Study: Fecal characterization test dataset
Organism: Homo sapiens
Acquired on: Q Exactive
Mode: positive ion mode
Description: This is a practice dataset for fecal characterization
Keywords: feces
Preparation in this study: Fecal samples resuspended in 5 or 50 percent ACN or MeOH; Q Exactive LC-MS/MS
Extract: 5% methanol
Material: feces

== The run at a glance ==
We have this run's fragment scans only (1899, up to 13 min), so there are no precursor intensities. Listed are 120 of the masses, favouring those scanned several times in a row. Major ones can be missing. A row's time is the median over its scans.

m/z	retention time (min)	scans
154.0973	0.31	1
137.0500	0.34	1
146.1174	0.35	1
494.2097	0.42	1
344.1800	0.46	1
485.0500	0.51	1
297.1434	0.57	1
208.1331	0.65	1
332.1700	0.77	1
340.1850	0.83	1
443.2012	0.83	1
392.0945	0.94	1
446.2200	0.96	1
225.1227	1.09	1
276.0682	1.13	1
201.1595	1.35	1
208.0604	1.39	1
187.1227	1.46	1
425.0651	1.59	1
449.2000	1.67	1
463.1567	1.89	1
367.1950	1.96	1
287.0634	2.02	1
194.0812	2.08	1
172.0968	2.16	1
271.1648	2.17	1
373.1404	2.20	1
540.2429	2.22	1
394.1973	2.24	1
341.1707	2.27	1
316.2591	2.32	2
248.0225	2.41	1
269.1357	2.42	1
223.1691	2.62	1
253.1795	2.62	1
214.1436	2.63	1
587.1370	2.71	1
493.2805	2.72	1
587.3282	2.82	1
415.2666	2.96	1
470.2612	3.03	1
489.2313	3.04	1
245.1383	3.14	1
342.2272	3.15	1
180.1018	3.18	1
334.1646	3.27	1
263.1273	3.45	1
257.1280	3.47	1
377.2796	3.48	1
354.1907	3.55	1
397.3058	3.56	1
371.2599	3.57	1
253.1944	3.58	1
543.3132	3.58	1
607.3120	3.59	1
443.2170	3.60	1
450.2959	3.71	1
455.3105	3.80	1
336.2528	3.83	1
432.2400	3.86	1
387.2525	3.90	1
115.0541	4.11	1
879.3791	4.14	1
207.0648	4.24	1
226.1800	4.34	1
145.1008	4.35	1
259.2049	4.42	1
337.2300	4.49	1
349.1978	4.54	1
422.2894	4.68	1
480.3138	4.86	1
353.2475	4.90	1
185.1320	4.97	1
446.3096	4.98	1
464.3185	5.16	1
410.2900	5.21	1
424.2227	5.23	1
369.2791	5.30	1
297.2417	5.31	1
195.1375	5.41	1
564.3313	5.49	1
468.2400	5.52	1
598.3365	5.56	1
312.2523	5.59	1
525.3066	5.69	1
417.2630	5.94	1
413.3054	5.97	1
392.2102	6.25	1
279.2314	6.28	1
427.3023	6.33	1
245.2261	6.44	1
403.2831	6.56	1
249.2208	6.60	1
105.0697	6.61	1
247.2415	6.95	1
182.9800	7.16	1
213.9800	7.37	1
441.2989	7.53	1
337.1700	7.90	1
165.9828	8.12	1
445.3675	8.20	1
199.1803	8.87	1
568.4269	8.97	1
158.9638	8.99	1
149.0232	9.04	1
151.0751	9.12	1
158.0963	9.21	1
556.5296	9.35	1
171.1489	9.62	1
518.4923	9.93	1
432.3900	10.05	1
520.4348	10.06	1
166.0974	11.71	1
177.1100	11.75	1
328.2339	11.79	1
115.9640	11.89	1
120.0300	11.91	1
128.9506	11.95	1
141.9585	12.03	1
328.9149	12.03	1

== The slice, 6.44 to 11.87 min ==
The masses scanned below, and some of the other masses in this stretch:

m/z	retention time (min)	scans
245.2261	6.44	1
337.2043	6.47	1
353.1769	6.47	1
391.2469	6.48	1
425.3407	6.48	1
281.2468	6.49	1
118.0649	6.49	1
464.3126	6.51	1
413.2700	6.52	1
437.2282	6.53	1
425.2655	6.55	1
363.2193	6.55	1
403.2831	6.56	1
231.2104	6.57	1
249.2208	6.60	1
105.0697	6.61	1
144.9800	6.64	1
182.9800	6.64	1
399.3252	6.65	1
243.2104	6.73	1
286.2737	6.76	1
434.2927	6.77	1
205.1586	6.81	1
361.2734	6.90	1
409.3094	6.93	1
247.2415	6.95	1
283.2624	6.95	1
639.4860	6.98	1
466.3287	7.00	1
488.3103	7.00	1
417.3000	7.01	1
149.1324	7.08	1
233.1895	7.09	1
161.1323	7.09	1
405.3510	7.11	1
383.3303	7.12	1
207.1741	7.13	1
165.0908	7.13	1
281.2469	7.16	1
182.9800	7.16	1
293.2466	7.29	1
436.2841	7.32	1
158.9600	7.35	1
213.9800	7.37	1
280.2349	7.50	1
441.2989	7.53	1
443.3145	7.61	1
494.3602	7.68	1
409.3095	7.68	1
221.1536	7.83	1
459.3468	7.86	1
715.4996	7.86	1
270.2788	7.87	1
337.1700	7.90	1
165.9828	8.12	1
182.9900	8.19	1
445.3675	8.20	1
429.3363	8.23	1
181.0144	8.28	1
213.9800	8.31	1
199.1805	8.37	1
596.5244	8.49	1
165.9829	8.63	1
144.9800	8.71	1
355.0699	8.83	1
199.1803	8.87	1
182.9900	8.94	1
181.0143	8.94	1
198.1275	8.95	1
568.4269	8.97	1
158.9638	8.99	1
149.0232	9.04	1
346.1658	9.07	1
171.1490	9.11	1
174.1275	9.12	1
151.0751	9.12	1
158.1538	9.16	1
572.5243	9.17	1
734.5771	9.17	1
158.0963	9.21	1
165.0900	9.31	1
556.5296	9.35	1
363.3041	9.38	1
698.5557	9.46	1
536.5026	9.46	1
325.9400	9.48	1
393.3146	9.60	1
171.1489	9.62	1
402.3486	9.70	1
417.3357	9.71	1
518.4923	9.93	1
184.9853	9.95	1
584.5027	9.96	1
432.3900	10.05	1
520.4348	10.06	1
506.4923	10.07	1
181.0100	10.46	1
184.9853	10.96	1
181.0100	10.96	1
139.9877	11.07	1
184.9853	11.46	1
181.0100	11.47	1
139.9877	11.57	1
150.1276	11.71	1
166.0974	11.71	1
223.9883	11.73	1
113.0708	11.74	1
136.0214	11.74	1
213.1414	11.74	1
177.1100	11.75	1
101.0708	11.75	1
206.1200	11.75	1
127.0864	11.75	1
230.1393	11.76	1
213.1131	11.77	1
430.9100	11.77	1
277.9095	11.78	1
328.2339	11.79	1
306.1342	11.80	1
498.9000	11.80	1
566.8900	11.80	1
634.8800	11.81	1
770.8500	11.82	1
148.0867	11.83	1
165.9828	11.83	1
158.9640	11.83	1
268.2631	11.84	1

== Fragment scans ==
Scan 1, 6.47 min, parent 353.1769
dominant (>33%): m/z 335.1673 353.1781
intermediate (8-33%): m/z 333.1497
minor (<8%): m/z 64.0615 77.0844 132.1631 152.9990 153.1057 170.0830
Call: Tentative composition C19H29O4S+. A better scan would help confirm this.
Annotated peaks:
m/z 335.1673 C19H27O3S+ (loss of H2O)
m/z 353.1781 C19H29O4S+ precursor

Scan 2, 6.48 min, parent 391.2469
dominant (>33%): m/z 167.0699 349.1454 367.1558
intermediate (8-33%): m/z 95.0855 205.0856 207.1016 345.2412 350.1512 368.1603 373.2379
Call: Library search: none. No confident formula. Neutral losses: H2O to 373.2379, CH2O2 to 345.2412. Fragments with one fitting formula: 95.0855 C7H11+.

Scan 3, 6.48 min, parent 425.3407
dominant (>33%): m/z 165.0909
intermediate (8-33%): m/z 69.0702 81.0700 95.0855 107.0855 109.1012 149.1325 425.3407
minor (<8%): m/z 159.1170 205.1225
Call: Tentatively alpha-Tocotrienol, CC(C)=CCCC(C)=CCCC(C)=CCCC1(C)CCc2c(C)c(O)c(C)c(C)c2O1 (C29H44O2, [M+H]+). Likely class: Prenol lipids.
Annotated peaks:
m/z 69.0702 C5H9+
m/z 81.0700 C6H9+
m/z 95.0855 C7H11+
m/z 107.0855 C8H11+
m/z 109.1012 C8H13+
m/z 149.1325 C11H17+
m/z 159.1170 C12H15+
m/z 165.0909 C10H13O2+
m/z 205.1225 C13H17O2+
m/z 425.3407 C29H45O2+ precursor
Candidates for C29H44O2 [M+H]+, with the chance of each:
alpha-Tocotrienol, CC(C)=CCCC(C)=CCCC(C)=CCCC1(C)CCc2c(C)c(O)c(C)c(C)c2O1: 63%
C=CC(=C(C)CCC=C(C)CCCC(C)C)C1(C)CCc2c(C)c(O)c(C)c(C)c2O1: 3%
something else: 34%

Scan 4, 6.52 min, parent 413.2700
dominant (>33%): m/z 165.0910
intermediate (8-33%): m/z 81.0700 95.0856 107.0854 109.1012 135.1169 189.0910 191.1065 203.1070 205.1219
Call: Tentative composition C26H37O4+.
Annotated peaks:
m/z 81.0700 C6H9+
m/z 95.0856 C7H11+
m/z 107.0854 C8H11+
m/z 109.1012 C8H13+
m/z 135.1169 C10H15+
m/z 165.0910 C10H13O2+
m/z 189.0910 C12H13O2+
m/z 191.1065 C12H15O2+
m/z 203.1070 C13H15O2+
m/z 205.1219 C13H17O2+

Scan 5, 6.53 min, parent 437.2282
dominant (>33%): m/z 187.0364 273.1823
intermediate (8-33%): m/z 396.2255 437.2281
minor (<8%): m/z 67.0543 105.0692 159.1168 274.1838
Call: Ion C25H34NaO5+, likely [M+Na]+ of C25H34O5; structure open.
Annotated peaks:
m/z 67.0543 C5H7+
m/z 105.0692 C8H9+
m/z 159.1168 C12H15+
m/z 187.0364 C9H8NaO3+
m/z 273.1823 C16H26NaO2+
m/z 396.2255 C23H33NaO4+•
m/z 437.2281 C25H34NaO5+ precursor

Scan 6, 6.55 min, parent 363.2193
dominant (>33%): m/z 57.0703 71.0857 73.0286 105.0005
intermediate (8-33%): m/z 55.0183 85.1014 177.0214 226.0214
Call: Tentative composition C18H35O5S+.
Annotated peaks:
m/z 55.0183 C3H3O+
m/z 57.0703 C4H9+
m/z 71.0857 C5H11+
m/z 73.0286 C3H5O2+
m/z 85.1014 C6H13+
m/z 105.0005 C3H5O2S+
m/z 177.0214 C6H9O4S+
Candidates for C18H34O5S [M+H]+, with the chance of each:
CCCCCCCCCCCCOC(=O)CCS(=O)CCC(=O)O (in silico): 17%
something else: 83%

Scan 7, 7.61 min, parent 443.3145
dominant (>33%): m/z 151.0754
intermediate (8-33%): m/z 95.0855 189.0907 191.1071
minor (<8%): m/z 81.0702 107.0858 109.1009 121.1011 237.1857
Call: Composition C28H43O4+; not identified further. Likely class: Prenol lipids.
Annotated peaks:
m/z 81.0702 C6H9+
m/z 95.0855 C7H11+
m/z 107.0858 C8H11+
m/z 109.1009 C8H13+
m/z 121.1011 C9H13+
m/z 151.0754 C9H11O2+
m/z 189.0907 C12H13O2+
m/z 191.1071 C12H15O2+
m/z 237.1857 C15H25O2+

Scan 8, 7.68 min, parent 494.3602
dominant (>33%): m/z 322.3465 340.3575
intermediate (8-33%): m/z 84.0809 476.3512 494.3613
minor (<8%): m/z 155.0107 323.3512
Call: [M+H]+ of LPE O-20:1, C25H52NO6P; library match, given at the level the spectrum supports. Double-bond position and branching are not determined. Belongs to ether lysophosphatidylethanolamine.
Annotated peaks:
m/z 155.0107 C3H8O5P+
m/z 322.3465 C22H44N+
m/z 340.3575 C22H46NO+
m/z 476.3512 C25H51NO5P+ (loss of H2O)
m/z 494.3613 C25H53NO6P+ precursor

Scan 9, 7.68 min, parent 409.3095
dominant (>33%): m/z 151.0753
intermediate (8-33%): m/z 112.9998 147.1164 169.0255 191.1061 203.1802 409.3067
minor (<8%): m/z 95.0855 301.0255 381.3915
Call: Composition C28H41O2+; not identified further.
Annotated peaks:
m/z 95.0855 C7H11+
m/z 147.1164 C11H15+
m/z 151.0753 C9H11O2+
m/z 191.1061 C12H15O2+
m/z 203.1802 C15H23+
m/z 409.3067 C28H41O2+ precursor

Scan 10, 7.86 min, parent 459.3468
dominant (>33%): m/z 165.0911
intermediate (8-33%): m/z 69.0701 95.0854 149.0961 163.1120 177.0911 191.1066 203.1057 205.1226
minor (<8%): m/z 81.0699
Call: Composition C29H47O4+; not identified further. Likely class: Prenol lipids.
Annotated peaks:
m/z 69.0701 C5H9+
m/z 81.0699 C6H9+
m/z 95.0854 C7H11+
m/z 149.0961 C10H13O+
m/z 163.1120 C11H15O+
m/z 165.0911 C10H13O2+
m/z 177.0911 C11H13O2+
m/z 191.1066 C12H15O2+
m/z 203.1057 C13H15O2+
m/z 205.1226 C13H17O2+

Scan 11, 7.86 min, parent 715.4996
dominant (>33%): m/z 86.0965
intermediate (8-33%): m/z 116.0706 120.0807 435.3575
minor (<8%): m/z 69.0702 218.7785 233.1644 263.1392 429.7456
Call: Ion C40H67N4O7+, likely [M+H]+ of C40H66N4O7; structure open. Likely class: Polypeptides.
Annotated peaks:
m/z 69.0702 C5H9+
m/z 86.0965 C5H12N+
m/z 116.0706 C5H10NO2+
m/z 120.0807 C8H10N+
m/z 233.1644 C14H21N2O+
m/z 263.1392 C14H19N2O3+
m/z 435.3575 C26H47N2O3+

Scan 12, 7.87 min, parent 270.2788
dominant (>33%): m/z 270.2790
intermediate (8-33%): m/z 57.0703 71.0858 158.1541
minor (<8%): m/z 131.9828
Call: Ion C17H36NO+, likely [M+H]+ of C17H35NO; structure open.
Annotated peaks:
m/z 57.0703 C4H9+
m/z 71.0858 C5H11+
m/z 158.1541 C9H20NO+
m/z 270.2790 C17H36NO+ precursor
Candidates for C17H35NO [M+H]+, with the chance of each:
N,N-bis(2-ethylhexyl)formamide, CCCCC(CC)CN(C=O)CC(CC)CCCC: 28%
N,N-dioctylformamide, CCCCCCCCN(C=O)CCCCCCCC: 6%
N-octylnonanamide, CCCCCCCCNC(=O)CCCCCCCC: 4%
something else: 62%

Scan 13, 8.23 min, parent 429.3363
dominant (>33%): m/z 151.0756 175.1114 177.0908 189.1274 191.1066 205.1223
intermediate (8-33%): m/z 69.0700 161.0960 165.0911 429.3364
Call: Composition C28H45O3+; not identified further. Likely class: Prenol lipids.
Annotated peaks:
m/z 69.0700 C5H9+
m/z 151.0756 C9H11O2+
m/z 161.0960 C11H13O+
m/z 165.0911 C10H13O2+
m/z 175.1114 C12H15O+
m/z 177.0908 C11H13O2+
m/z 189.1274 C13H17O+
m/z 191.1066 C12H15O2+
m/z 205.1223 C13H17O2+
m/z 429.3364 C28H45O3+ precursor
Candidates, with the chance of each:
13'-Carboxy-gamma-tocopherol, Cc1c(O)cc2c(c1C)OC(C)(CCCC(C)CCCC(C)CCCC(C)C(=O)O)CC2 as [M+H-H2O]+: 28%
CC(C)=CCCC(C)=CCCC(C)=CCCC(C)(O)CCc1cc(O)c(C)c(C)c1O as [M+H]+: 3%
something else: 69%

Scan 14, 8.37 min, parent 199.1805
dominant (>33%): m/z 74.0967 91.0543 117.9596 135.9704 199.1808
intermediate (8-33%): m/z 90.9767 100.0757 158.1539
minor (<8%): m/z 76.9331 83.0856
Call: Ion C11H23N2O+, likely [M+H]+ of C11H22N2O; structure open. Likely class: Organic carbonic acids and derivatives.
Annotated peaks:
m/z 74.0967 C4H12N+
m/z 83.0856 C6H11+
m/z 91.0543 C7H7+
m/z 100.0757 C5H10NO+ (loss of C6H13N)
m/z 158.1539 C9H20NO+ (loss of C2H3N)
m/z 199.1808 C11H23N2O+ precursor
Candidates for C11H22N2O [M+H]+, with the chance of each:
3-cyclohexyl-1,1-diethylurea, CCN(CC)C(=O)NC1CCCCC1: 38%
something else: 62%

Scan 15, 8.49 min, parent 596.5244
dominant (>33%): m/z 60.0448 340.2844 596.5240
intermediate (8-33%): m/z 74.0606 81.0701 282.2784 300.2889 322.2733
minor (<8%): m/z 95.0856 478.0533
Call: Composition C36H70NO5+; not identified further.
Annotated peaks:
m/z 60.0448 C2H6NO+
m/z 74.0606 C3H8NO+
m/z 81.0701 C6H9+
m/z 95.0856 C7H11+
m/z 282.2784 C18H36NO+
m/z 300.2889 C18H38NO2+
m/z 322.2733 C20H36NO2+
m/z 340.2844 C20H38NO3+
m/z 596.5240 C36H70NO5+ precursor

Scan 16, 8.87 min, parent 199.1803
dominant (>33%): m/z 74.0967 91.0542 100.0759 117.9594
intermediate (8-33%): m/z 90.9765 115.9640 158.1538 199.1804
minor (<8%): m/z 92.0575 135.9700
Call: Ion C11H23N2O+, likely [M+H]+ of C11H22N2O; structure open. Likely class: Organic carbonic acids and derivatives.
Annotated peaks:
m/z 74.0967 C4H12N+
m/z 91.0542 C7H7+
m/z 100.0759 C5H10NO+ (loss of C6H13N)
m/z 158.1538 C9H20NO+ (loss of C2H3N)
m/z 199.1804 C11H23N2O+ precursor
Candidates for C11H22N2O [M+H]+, with the chance of each:
3-cyclohexyl-1,1-diethylurea, CCN(CC)C(=O)NC1CCCCC1: 38%
something else: 62%

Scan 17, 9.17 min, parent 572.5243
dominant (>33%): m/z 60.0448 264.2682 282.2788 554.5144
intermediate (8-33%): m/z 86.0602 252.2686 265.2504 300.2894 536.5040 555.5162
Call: Ion C34H70NO5+, likely [M+H]+ of C34H69NO5; structure open. Likely class: Sphingolipids.
Annotated peaks:
m/z 60.0448 C2H6NO+
m/z 86.0602 C4H8NO+
m/z 252.2686 C17H34N+
m/z 264.2682 C18H34N+
m/z 282.2788 C18H36NO+
m/z 300.2894 C18H38NO2+
m/z 536.5040 C34H66NO3+ (loss of 2 H2O)
m/z 554.5144 C34H68NO4+ (loss of H2O)

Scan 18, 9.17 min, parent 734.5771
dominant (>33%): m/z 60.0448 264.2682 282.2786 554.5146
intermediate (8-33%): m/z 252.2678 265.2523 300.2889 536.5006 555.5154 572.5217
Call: Ion C40H80NO10+, likely [M+H]+ of C40H79NO10; structure open.
Annotated peaks:
m/z 60.0448 C2H6NO+
m/z 252.2678 C17H34N+
m/z 264.2682 C18H34N+
m/z 265.2523 C18H33O+
m/z 282.2786 C18H36NO+
m/z 300.2889 C18H38NO2+
m/z 554.5146 C34H68NO4+

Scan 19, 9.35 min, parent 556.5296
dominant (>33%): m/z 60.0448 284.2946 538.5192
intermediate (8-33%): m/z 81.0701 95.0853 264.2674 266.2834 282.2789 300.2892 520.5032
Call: Ion C34H70NO4+, likely [M+H]+ of C34H69NO4; structure open. Likely class: Sphingolipids.
Annotated peaks:
m/z 60.0448 C2H6NO+
m/z 81.0701 C6H9+
m/z 95.0853 C7H11+
m/z 266.2834 C18H36N+
m/z 282.2789 C18H36NO+
m/z 284.2946 C18H38NO+
m/z 300.2892 C18H38NO2+
m/z 538.5192 C34H68NO3+ (loss of H2O)

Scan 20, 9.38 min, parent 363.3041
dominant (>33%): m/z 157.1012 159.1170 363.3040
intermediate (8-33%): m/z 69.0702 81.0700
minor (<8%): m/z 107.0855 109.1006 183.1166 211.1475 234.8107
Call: Precursor ion composition C27H39+; no structure assigned.
Annotated peaks:
m/z 69.0702 C5H9+
m/z 81.0700 C6H9+
m/z 107.0855 C8H11+
m/z 109.1006 C8H13+
m/z 157.1012 C12H13+
m/z 159.1170 C12H15+
m/z 183.1166 C14H15+
m/z 211.1475 C16H19+
m/z 363.3040 C27H39+ precursor

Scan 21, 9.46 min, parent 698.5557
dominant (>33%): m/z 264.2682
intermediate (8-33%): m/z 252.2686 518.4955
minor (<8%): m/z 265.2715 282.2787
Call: Level 3: HexCer 18:1;O2/16:1 | C40H75NO8 | [M+H]+.
Annotated peaks:
m/z 252.2686 C17H34N+
m/z 264.2682 C18H34N+
m/z 282.2787 C18H36NO+

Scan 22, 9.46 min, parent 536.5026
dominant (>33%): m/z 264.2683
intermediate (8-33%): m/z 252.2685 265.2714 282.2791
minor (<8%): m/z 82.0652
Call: Cer 18:1;O2/16:1, C34H65NO3, [M+H]+; ceramide by its class-specific fragments.
Annotated peaks:
m/z 82.0652 C5H8N+
m/z 252.2685 C17H34N+
m/z 264.2683 C18H34N+
m/z 282.2791 C18H36NO+

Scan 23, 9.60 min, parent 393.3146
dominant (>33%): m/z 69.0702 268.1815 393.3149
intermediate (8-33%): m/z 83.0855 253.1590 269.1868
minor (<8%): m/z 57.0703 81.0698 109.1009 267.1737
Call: Composition C28H41O+; not identified further. Likely class: Steroids and steroid derivatives.
Annotated peaks:
m/z 57.0703 C4H9+
m/z 69.0702 C5H9+
m/z 81.0698 C6H9+
m/z 83.0855 C6H11+
m/z 109.1009 C8H13+
m/z 253.1590 C18H21O+
m/z 267.1737 C19H23O+
m/z 268.1815 C19H24O+•
m/z 393.3149 C28H41O+ precursor

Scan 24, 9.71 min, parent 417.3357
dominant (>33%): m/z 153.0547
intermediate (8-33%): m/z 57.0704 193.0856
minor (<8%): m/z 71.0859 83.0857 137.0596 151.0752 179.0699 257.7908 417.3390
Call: Composition C27H45O3+; not identified further.
Annotated peaks:
m/z 57.0704 C4H9+
m/z 71.0859 C5H11+
m/z 83.0857 C6H11+
m/z 137.0596 C8H9O2+
m/z 151.0752 C9H11O2+
m/z 153.0547 C8H9O3+
m/z 179.0699 C10H11O3+
m/z 193.0856 C11H13O3+
m/z 417.3390 C27H45O3+ precursor
Candidates for C27H44O3 [M+H]+, with the chance of each:
CC(=CCC1=CC(=O)C(C)=C(O)C1=O)CCCC(C)CCCC(C)CCCC(C)C: 7%
2-hexadecyl-2,8-dimethyl-3,4-dihydrochromene-5,6-dione, CCCCCCCCCCCCCCCCC1(C)CCC2=C(O1)C(C)=CC(=O)C2=O: 4%
something else: 89%

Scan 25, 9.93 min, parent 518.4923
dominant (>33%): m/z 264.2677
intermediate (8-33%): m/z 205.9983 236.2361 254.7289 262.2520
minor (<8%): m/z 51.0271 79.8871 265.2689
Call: Cer 34:2;O2, C34H65NO3, [M+H-H2O]+; ceramide by its class-specific fragments. Only the total of carbons and double bonds is known.
Annotated peaks:
m/z 262.2520 C18H32N+
m/z 264.2677 C18H34N+

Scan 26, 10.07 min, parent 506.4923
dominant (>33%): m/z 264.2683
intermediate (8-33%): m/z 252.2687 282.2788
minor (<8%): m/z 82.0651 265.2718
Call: Cer 18:1;O2/15:0, C33H65NO3, [M+H-H2O]+; ceramide by its class-specific fragments. Double-bond positions are not determined.
Annotated peaks:
m/z 82.0651 C5H8N+
m/z 252.2687 C17H34N+
m/z 264.2683 C18H34N+
m/z 282.2788 C18H36NO+

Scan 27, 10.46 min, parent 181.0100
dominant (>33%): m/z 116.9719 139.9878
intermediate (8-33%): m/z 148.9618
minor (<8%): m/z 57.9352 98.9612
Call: Reads as inorganic or metal-containing ion.

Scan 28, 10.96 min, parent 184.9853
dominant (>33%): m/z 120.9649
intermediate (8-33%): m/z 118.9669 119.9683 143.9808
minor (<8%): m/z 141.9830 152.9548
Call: Reads as inorganic or metal-containing ion.

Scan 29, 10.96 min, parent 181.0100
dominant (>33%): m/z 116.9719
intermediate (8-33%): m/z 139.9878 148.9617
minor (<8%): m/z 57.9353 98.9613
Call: Reads as inorganic or metal-containing ion.

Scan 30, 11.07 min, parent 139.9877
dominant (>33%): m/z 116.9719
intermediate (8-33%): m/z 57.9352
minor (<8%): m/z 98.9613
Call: Reads as inorganic or metal-containing ion.

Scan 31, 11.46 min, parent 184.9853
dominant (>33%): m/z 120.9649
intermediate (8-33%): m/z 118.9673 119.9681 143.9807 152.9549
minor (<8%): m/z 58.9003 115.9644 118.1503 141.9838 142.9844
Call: Reads as inorganic or metal-containing ion.

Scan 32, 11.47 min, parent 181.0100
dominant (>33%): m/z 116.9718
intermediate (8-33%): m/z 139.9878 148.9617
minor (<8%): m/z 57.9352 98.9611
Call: Reads as inorganic or metal-containing ion.

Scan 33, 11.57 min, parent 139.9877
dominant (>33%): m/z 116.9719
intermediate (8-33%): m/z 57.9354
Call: Reads as inorganic or metal-containing ion. A better scan would help confirm this.

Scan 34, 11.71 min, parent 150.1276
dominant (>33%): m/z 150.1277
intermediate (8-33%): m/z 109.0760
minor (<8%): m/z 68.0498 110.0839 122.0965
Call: Composition C10H16N+; not identified further.

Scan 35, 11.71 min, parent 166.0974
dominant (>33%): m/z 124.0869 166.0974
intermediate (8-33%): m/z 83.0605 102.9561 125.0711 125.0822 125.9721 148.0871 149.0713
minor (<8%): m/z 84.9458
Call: Ion C8H12N3O+, likely [M+H]+ of C8H11N3O; structure open.
Annotated peaks:
m/z 83.0605 C4H7N2+ (loss of C4H5NO)
m/z 124.0869 C6H10N3+ (loss of C2H2O)
m/z 125.0711 C6H9N2O+ (loss of C2H3N)
m/z 148.0871 C8H10N3+ (loss of H2O)
m/z 149.0713 C8H9N2O+ (loss of NH3)
m/z 166.0974 C8H12N3O+ precursor
Candidates for C8H11N3O [M+H]+, with the chance of each:
N-(2,5-dimethylpyrimidin-4-yl)acetamide, CC(=O)Nc1nc(C)ncc1C (in silico): 9%
CC(=O)Nc1cnc(C)nc1C (in silico): 4%
CC(=O)Nc1nc(C)cnc1C (in silico): 4%
something else: 83%

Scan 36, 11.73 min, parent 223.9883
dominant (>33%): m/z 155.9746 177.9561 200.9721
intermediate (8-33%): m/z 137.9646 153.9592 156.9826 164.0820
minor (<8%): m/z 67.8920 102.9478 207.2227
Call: Reads as inorganic or metal-containing ion.

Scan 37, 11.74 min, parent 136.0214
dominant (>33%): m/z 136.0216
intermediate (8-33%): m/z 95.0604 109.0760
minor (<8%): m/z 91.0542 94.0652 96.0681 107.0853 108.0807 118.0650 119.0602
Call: Reads as inorganic or metal-containing ion. A better scan would help confirm this.

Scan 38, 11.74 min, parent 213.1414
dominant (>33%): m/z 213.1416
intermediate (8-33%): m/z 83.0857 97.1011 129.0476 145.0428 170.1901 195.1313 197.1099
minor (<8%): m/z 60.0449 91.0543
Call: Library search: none. No confident formula. Neutral losses: H2O to 195.1313. Fragments with one fitting formula: 97.1011 C7H13+, 83.0857 C6H11+.

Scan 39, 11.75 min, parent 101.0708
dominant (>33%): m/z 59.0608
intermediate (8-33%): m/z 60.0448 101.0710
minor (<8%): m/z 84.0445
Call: Ion C4H9N2O+, likely [M+H]+ of C4H8N2O; structure open. Likely class: Carboxylic acids and derivatives.
Annotated peaks:
m/z 59.0608 C2H7N2+ (loss of C2H2O)
m/z 60.0448 C2H6NO+ (loss of C2H3N)
m/z 84.0445 C4H6NO+ (loss of NH3)
m/z 101.0710 C4H9N2O+ precursor
Candidates for C4H8N2O [M+H]+, with the chance of each:
N-(1-aminoethenyl)acetamide, C=C(N)NC(C)=O: 12%
N-[(Z)-2-aminoethenyl]acetamide, CC(=O)NC=CN: 5%
N'-(1-hydroxyethenyl)ethanimidamide, C=C(O)N=C(C)N: 4%
something else: 79%

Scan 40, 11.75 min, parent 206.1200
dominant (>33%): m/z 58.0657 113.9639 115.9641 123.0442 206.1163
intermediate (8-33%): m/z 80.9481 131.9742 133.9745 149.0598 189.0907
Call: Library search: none. No confident formula. Fragments with one fitting formula: 58.0657 C3H8N+.

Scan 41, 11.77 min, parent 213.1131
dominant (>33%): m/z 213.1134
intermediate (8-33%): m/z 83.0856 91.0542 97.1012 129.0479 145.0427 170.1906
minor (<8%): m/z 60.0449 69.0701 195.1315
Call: Composition C12H13N4+; not identified further. Another ion of the same compound would help confirm this.

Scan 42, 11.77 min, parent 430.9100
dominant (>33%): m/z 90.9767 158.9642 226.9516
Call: Reads as salt cluster ion.

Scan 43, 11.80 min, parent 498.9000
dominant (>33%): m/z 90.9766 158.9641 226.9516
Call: Reads as salt cluster ion.

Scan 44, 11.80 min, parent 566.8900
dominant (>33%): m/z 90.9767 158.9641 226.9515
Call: Reads as salt cluster ion.

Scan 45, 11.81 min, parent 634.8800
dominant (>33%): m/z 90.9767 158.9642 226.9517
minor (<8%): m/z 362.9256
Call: Reads as salt cluster ion.

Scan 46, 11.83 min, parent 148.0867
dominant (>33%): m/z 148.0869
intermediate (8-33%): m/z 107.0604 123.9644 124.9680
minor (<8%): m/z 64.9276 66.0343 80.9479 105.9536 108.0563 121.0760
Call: Composition C8H10N3+; not identified further. May be an in-source fragment.

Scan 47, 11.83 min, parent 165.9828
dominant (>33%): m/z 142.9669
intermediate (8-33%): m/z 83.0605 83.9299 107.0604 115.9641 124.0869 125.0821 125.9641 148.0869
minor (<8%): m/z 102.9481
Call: Reads as inorganic or metal-containing ion.

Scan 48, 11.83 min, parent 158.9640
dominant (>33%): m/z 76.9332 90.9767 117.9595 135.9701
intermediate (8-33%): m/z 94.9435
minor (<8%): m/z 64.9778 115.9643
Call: Reads as salt cluster ion.

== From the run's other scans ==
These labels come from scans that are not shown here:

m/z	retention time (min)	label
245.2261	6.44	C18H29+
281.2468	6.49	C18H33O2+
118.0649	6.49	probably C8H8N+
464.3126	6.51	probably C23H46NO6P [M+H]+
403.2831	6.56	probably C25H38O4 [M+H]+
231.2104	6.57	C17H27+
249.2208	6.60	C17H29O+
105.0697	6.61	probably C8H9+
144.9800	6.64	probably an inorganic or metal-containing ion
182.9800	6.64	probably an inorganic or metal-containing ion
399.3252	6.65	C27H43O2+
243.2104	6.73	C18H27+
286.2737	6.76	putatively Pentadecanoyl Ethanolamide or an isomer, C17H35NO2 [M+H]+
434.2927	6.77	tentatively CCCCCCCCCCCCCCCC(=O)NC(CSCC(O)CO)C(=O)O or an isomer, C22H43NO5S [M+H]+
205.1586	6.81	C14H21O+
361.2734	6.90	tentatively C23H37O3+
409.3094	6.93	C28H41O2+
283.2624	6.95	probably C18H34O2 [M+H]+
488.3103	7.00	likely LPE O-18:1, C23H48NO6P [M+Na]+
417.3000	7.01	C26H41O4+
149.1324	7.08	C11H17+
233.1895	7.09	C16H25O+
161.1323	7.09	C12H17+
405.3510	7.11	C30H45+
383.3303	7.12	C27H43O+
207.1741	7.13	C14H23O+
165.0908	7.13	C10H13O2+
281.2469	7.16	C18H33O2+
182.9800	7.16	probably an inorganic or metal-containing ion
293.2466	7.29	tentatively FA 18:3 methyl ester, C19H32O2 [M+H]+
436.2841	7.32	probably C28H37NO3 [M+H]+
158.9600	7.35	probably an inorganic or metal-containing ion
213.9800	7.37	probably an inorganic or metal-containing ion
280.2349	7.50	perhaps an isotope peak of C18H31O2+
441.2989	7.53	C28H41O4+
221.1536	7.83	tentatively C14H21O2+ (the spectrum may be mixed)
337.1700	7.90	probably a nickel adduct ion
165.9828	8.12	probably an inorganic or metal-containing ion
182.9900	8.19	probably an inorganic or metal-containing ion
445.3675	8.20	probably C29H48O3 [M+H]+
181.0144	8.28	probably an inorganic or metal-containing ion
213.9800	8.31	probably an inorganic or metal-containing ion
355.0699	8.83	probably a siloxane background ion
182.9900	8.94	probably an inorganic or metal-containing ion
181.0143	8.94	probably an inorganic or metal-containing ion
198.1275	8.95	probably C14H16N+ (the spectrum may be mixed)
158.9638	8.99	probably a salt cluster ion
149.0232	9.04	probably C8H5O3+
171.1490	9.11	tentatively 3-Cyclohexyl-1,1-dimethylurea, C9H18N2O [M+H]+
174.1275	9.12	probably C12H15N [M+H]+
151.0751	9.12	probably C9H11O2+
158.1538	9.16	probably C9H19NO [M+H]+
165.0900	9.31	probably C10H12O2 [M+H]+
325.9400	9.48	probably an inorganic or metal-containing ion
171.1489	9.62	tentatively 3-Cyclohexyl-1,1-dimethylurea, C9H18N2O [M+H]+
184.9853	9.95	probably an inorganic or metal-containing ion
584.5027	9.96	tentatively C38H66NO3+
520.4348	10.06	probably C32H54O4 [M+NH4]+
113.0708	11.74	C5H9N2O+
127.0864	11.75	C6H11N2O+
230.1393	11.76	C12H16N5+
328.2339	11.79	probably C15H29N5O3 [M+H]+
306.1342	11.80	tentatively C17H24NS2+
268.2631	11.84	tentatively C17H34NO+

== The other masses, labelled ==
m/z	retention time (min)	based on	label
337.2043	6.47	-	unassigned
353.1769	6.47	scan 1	tentatively C19H29O4S+
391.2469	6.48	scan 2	unassigned
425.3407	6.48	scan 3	tentatively alpha-Tocotrienol, C29H44O2 [M+H]+
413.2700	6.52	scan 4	tentatively C26H37O4+
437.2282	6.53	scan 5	probably C25H34O5 [M+Na]+
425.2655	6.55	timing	probably [M+Na]+ of the molecule that gives 403.2831 (C25H38O4)
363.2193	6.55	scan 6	tentatively C18H35O5S+
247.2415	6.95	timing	probably [M+H-2H2O]+ of the molecule that gives 283.2624 (C18H34O2)
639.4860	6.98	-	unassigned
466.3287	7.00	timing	probably [M+H]+ of the molecule that gives 488.3103 (likely LPE O-18:1)
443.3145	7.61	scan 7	C28H43O4+
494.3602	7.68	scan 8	putatively LPE O-20:1, C25H52NO6P [M+H]+
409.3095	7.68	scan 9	C28H41O2+
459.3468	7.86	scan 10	C29H47O4+
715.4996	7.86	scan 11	probably C40H66N4O7 [M+H]+
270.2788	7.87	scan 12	probably C17H35NO [M+H]+
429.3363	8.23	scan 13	C28H45O3+
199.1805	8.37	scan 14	probably C11H22N2O [M+H]+
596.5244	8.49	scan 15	C36H70NO5+
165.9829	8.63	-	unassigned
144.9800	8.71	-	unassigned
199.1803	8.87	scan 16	probably C11H22N2O [M+H]+
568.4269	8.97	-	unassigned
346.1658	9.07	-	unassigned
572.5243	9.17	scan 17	probably C34H69NO5 [M+H]+
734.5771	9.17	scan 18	probably C40H79NO10 [M+H]+
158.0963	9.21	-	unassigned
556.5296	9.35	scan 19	probably C34H69NO4 [M+H]+
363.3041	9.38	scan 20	C27H39+
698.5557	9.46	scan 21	HexCer 18:1;O2/16:1, C40H75NO8 [M+H]+
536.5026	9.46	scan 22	Cer 18:1;O2/16:1, C34H65NO3 [M+H]+
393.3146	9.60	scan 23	C28H41O+
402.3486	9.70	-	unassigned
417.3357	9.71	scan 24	C27H45O3+
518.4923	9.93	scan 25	Cer 34:2;O2, C34H65NO3 [M+H-H2O]+
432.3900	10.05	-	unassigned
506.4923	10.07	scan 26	Cer 18:1;O2/15:0, C33H65NO3 [M+H-H2O]+
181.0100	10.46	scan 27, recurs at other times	probably an inorganic or metal-containing ion (perhaps background, or a peak's tail)
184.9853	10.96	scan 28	probably an inorganic or metal-containing ion
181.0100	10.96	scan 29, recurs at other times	probably an inorganic or metal-containing ion (perhaps background, or a peak's tail)
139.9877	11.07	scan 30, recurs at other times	probably an inorganic or metal-containing ion (perhaps background, or a peak's tail)
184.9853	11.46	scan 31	probably an inorganic or metal-containing ion
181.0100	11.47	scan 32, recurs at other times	probably an inorganic or metal-containing ion (perhaps background, or a peak's tail)
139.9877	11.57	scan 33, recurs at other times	probably an inorganic or metal-containing ion (perhaps background, or a peak's tail)
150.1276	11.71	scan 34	probably C10H16N+
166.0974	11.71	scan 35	probably C8H11N3O [M+H]+
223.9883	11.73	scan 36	probably an inorganic or metal-containing ion
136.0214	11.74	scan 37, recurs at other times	probably an inorganic or metal-containing ion (perhaps background, or a peak's tail)
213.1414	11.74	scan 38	unassigned
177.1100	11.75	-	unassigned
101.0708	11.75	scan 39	probably C4H8N2O [M+H]+
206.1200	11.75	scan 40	unassigned
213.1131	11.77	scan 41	probably C12H13N4+
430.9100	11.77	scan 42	probably a salt cluster ion
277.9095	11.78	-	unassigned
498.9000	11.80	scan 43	probably a salt cluster ion
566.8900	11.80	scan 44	probably a salt cluster ion
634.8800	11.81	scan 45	probably a salt cluster ion
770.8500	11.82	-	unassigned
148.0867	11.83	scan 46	probably C8H10N3+
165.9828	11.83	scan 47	probably an inorganic or metal-containing ion
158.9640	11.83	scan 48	probably a salt cluster ion

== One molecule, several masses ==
- At 6.56 min, 2 masses probably come from one molecule, C25H38O4: 403.2831 [M+H]+ and 425.2655 [M+Na]+.
- At 6.95 min, 2 masses probably come from one molecule, C18H34O2: 283.2624 [M+H]+ and 247.2415 [M+H-2H2O]+.
- At 7.00 min, 2 masses probably come from one molecule, likely LPE O-18:1 (C23H48NO6P): 488.3103 [M+Na]+ and 466.3287 [M+H]+.